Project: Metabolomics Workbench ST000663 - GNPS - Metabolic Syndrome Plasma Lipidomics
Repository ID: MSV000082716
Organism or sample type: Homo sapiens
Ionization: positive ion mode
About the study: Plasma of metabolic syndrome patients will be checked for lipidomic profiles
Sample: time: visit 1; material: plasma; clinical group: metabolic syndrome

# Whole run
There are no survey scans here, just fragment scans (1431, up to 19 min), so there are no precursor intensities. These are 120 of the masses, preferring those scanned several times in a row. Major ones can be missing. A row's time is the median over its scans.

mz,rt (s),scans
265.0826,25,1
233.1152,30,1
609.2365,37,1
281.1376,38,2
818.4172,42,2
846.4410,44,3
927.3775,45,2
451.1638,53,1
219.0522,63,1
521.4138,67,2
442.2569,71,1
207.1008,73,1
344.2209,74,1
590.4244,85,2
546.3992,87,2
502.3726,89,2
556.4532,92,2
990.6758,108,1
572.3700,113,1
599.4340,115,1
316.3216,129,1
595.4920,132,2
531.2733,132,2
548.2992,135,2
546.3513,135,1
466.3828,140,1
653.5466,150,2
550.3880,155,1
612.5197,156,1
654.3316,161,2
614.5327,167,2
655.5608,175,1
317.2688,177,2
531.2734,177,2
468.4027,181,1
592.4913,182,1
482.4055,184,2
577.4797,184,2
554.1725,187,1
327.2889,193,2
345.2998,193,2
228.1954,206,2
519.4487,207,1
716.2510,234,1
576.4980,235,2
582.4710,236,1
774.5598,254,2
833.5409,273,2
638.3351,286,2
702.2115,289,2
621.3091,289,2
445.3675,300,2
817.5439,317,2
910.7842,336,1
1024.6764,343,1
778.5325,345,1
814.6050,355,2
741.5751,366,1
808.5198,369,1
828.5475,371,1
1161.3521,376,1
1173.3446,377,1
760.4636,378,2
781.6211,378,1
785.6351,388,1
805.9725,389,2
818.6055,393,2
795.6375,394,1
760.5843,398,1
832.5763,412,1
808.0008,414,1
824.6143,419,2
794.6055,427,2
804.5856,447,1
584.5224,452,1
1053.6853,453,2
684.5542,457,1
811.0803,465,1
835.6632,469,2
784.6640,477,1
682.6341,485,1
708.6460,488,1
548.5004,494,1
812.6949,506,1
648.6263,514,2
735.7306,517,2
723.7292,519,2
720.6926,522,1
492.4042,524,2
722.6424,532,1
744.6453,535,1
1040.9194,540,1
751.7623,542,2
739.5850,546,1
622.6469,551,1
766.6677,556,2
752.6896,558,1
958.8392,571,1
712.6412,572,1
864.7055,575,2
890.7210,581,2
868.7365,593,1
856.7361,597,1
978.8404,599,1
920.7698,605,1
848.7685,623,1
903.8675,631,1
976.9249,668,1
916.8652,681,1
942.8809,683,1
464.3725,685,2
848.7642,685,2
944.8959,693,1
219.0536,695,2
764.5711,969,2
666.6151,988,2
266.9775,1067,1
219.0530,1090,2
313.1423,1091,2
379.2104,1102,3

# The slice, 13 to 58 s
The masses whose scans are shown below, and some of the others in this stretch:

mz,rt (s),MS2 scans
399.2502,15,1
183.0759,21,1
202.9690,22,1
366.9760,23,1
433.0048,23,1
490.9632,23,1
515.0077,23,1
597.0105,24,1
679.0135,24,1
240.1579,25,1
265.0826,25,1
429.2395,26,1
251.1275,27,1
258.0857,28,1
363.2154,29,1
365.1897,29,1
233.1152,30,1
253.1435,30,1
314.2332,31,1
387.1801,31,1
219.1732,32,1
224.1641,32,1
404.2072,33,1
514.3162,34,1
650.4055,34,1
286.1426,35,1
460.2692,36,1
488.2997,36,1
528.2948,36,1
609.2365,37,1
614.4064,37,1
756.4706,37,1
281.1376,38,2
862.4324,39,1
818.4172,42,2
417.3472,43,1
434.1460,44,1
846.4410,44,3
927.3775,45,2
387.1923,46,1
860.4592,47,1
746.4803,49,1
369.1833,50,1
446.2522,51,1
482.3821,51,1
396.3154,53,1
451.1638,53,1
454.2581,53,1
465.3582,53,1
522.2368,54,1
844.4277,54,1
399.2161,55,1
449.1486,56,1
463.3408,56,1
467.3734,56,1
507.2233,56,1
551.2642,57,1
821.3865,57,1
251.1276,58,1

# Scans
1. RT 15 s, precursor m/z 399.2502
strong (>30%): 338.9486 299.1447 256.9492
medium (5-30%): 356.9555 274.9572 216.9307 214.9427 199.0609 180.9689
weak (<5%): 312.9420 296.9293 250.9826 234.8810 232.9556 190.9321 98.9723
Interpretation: Composition C18H40O7P+; not identified further. A better scan would help confirm this. Much of the strong signal is not assigned to this ion.

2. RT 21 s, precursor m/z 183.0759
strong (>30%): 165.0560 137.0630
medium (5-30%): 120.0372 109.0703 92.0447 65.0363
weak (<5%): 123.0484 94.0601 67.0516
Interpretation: Composition C8H11N2O3+; not identified further. A better scan would help confirm this. Much of the strong signal is not assigned to this ion.

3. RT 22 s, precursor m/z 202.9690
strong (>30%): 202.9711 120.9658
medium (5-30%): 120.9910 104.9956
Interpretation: Likely salt cluster ion: C2H6O6PNa2+.

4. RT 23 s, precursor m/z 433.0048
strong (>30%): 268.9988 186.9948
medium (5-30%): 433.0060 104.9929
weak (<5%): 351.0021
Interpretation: Likely salt cluster ion: C10H15O10Na6+.

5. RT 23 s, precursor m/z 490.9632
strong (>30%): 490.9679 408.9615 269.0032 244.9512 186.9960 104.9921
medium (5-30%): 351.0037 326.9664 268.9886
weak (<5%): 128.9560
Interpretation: Likely salt cluster ion: C10H15O10ClNa7+.

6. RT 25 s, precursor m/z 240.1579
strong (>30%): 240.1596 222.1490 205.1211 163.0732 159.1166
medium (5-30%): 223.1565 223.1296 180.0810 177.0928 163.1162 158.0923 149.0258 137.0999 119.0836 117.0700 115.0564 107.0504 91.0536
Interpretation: Neutral losses: H2O to 222.1490, H2O + NH3 to 205.1211. Ion formula probably C13H22NO3+. A better scan would help confirm this.

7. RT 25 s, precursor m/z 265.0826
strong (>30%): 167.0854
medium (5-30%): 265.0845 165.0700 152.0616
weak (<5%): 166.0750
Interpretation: Tentative formulas, best first: C15H14NaO3+, score 0.16. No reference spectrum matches.

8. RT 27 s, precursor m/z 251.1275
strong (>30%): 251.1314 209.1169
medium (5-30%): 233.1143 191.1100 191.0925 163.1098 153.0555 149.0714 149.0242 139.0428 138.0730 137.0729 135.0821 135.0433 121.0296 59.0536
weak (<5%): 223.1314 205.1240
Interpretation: Composition C14H19O4+; not identified further.
Candidates, with the chance of each: CCCCCc1oc(CCC(=O)O)c(C(=O)O)c1C as [M+H-H2O]+ 25% | CC(=O)Oc1c(C)c(C)c2c(c1C)CCC(O)O2 as [M+H]+ 3% | not listed 72%

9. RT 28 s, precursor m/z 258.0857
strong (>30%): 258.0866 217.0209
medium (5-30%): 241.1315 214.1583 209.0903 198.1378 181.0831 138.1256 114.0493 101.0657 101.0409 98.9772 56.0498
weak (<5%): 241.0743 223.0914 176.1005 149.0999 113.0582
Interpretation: Ion formula probably C9H18NNaO4P+. Another ion of the same compound would help confirm this.

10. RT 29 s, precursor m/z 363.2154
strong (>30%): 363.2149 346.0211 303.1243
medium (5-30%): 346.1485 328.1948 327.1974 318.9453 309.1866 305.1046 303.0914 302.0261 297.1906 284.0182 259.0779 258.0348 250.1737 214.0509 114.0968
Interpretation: Neutral losses: 2 H2O to 327.1974. Ion C21H31O5+, likely [M+H]+ of C21H30O5; structure open.

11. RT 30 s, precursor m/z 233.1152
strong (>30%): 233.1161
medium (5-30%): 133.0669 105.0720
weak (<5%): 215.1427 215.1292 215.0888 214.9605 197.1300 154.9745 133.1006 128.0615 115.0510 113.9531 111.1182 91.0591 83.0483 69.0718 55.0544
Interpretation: Ion formula probably C14H17O3+. A better scan would help confirm this.

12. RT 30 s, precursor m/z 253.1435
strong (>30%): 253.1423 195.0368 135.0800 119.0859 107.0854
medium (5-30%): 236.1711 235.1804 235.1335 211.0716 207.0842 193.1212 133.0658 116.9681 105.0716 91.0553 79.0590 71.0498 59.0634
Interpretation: Neutral losses: H2O to 235.1335, C6H10O4 to 107.0854. Ion C14H21O4+, likely [M+H]+ of C14H20O4; structure open. Likely class: Benzene and substituted derivatives.
Candidates for C14H20O4 [M+H]+, with the chance of each: Cc1ccc(C2OCC(CO)(CO)CO2)cc1C 40% | not listed 60%

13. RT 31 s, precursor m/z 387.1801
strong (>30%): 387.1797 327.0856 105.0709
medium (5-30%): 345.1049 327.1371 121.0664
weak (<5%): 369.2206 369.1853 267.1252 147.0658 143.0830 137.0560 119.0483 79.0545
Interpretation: Ion formula probably C22H27O6+.
Candidates for C22H26O6 [M+H]+, with the chance of each: Cc1ccc(C2OC3COC(c4ccc(C)cc4)OC3C(C(O)CO)O2)cc1 44% | not listed 56%

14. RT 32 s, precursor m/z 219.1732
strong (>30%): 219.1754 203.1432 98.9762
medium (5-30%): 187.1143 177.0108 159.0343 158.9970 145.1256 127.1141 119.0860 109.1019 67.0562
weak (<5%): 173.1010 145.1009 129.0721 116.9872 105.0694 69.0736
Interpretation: Ion C15H23O+, likely [M+H]+ of C15H22O; structure open.

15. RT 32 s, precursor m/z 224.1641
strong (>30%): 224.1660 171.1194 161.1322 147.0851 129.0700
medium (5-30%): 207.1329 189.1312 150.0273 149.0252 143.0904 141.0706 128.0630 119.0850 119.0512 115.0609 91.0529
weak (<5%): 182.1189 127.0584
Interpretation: Ion formula probably C13H22NO2+.

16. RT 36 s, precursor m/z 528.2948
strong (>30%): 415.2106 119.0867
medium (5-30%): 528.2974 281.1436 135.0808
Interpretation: Fragments with one fitting formula: 119.0867 C9H11+. Tentative formulas, best first: C30H42NO7+, score 0.34. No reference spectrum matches.

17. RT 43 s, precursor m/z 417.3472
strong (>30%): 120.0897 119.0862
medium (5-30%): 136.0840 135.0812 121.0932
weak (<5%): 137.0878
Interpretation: Fragments with one fitting formula: 135.0812 C9H11O+, 119.0862 C9H11+. Tentative formulas, best first: C26H45N2O2+, score 0.45. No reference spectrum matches.

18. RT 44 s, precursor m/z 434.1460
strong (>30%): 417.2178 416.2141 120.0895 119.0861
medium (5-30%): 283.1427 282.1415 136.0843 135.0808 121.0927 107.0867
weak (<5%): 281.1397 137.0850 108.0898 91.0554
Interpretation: Fragments with one fitting formula: 119.0861 C9H11+, 107.0867 C8H11+. No confident formula. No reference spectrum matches.

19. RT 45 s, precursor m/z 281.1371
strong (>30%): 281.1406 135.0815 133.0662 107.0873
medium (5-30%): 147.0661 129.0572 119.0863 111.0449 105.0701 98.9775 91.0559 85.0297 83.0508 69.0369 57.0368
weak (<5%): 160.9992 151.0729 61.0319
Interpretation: Neutral losses: C6H10O4 to 135.0815. Ion formula probably C15H21O5+. A better scan would help confirm this.

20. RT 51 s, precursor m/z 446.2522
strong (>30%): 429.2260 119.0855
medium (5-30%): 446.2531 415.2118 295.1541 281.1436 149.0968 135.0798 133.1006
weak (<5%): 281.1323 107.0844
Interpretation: Neutral losses: NH3 to 429.2260, CH5N to 415.2118. Ion C25H36NO6+, likely [M+NH4]+ of C25H32O6; structure open. A better scan would help confirm this.
Candidates for C25H32O6 [M+NH4]+, with the chance of each: Cc1ccc(C2OC(C(O)CO)C3OC(c4ccc(C)c(C)c4)OC(C)C3O2)cc1C 11% | Cc1ccc(C2OC3COC(c4ccc(C(C)C)cc4)OC3C(C(O)CO)O2)cc1C 7% | Cc1ccc(C2OCC3OC(c4ccc(C(C)C)cc4)OC(C(O)CO)C3O2)cc1C 4% | not listed 78%

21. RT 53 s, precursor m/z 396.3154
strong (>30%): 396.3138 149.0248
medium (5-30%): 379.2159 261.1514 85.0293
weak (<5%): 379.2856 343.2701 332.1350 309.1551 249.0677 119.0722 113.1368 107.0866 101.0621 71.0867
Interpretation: Fragments with one fitting formula: 85.0293 C4H5O2+, 71.0867 C5H11+. No confident formula. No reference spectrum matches.

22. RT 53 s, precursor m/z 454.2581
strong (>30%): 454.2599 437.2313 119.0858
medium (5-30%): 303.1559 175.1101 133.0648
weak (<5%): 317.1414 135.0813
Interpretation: Ion formula probably C27H36NO5+.

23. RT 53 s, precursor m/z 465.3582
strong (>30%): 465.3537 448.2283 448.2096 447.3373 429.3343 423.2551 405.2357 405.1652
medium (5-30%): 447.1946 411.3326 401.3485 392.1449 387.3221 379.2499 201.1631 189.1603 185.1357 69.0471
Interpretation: Ion formula probably C28H49O5+. A better scan would help confirm this.

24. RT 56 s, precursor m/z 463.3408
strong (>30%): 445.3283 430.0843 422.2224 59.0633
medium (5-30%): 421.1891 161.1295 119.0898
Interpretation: Ion formula probably C28H47O5+.

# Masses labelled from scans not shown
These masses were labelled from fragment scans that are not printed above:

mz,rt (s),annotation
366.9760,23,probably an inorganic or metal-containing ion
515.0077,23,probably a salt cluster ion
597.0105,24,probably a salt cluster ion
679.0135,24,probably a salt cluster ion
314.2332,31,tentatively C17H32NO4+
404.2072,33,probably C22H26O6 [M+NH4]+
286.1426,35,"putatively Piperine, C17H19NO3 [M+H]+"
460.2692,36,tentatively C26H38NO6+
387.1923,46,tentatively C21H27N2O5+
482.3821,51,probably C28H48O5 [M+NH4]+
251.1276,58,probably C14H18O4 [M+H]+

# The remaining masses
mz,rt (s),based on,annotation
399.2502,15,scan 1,probably C18H40O7P+ (the spectrum may be mixed)
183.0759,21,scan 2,probably C8H11N2O3+ (the spectrum may be mixed)
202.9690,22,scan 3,probably a salt cluster ion
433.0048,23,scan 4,probably a salt cluster ion
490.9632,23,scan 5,probably a salt cluster ion
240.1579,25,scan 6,tentatively C13H22NO3+
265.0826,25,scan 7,unassigned
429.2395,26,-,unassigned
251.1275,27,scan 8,C14H19O4+
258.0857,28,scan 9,tentatively C9H18NNaO4P+
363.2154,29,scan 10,probably C21H30O5 [M+H]+
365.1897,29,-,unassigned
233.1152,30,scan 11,tentatively C14H17O3+
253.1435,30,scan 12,probably C14H20O4 [M+H]+
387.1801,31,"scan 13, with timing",probably [M+H]+ of the molecule that gives 404.2072 (C22H26O6)
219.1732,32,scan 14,probably C15H22O [M+H]+
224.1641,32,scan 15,tentatively C13H22NO2+
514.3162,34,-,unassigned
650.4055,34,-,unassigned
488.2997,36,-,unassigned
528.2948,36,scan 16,unassigned
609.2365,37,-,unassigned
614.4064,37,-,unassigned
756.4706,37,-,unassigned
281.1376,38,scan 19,tentatively C15H21O5+
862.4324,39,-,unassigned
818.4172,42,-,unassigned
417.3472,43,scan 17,unassigned
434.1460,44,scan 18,unassigned
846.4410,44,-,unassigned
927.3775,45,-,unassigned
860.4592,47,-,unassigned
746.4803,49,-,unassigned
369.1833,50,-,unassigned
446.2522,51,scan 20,probably C25H32O6 [M+NH4]+
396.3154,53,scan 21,unassigned
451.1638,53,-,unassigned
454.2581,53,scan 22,tentatively C27H36NO5+
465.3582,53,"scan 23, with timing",probably [M+H]+ of the molecule that gives 482.3821 (C28H48O5)
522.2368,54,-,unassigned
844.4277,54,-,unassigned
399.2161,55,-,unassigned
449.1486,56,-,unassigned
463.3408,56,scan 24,tentatively C28H47O5+
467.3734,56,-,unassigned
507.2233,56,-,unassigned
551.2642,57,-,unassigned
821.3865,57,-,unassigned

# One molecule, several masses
- At 33 s, 2 masses probably come from one molecule, C22H26O6: 404.2072 [M+NH4]+ and 387.1801 [M+H]+.
- At 51 s, 2 masses probably come from one molecule, C28H48O5: 482.3821 [M+NH4]+ and 465.3582 [M+H]+.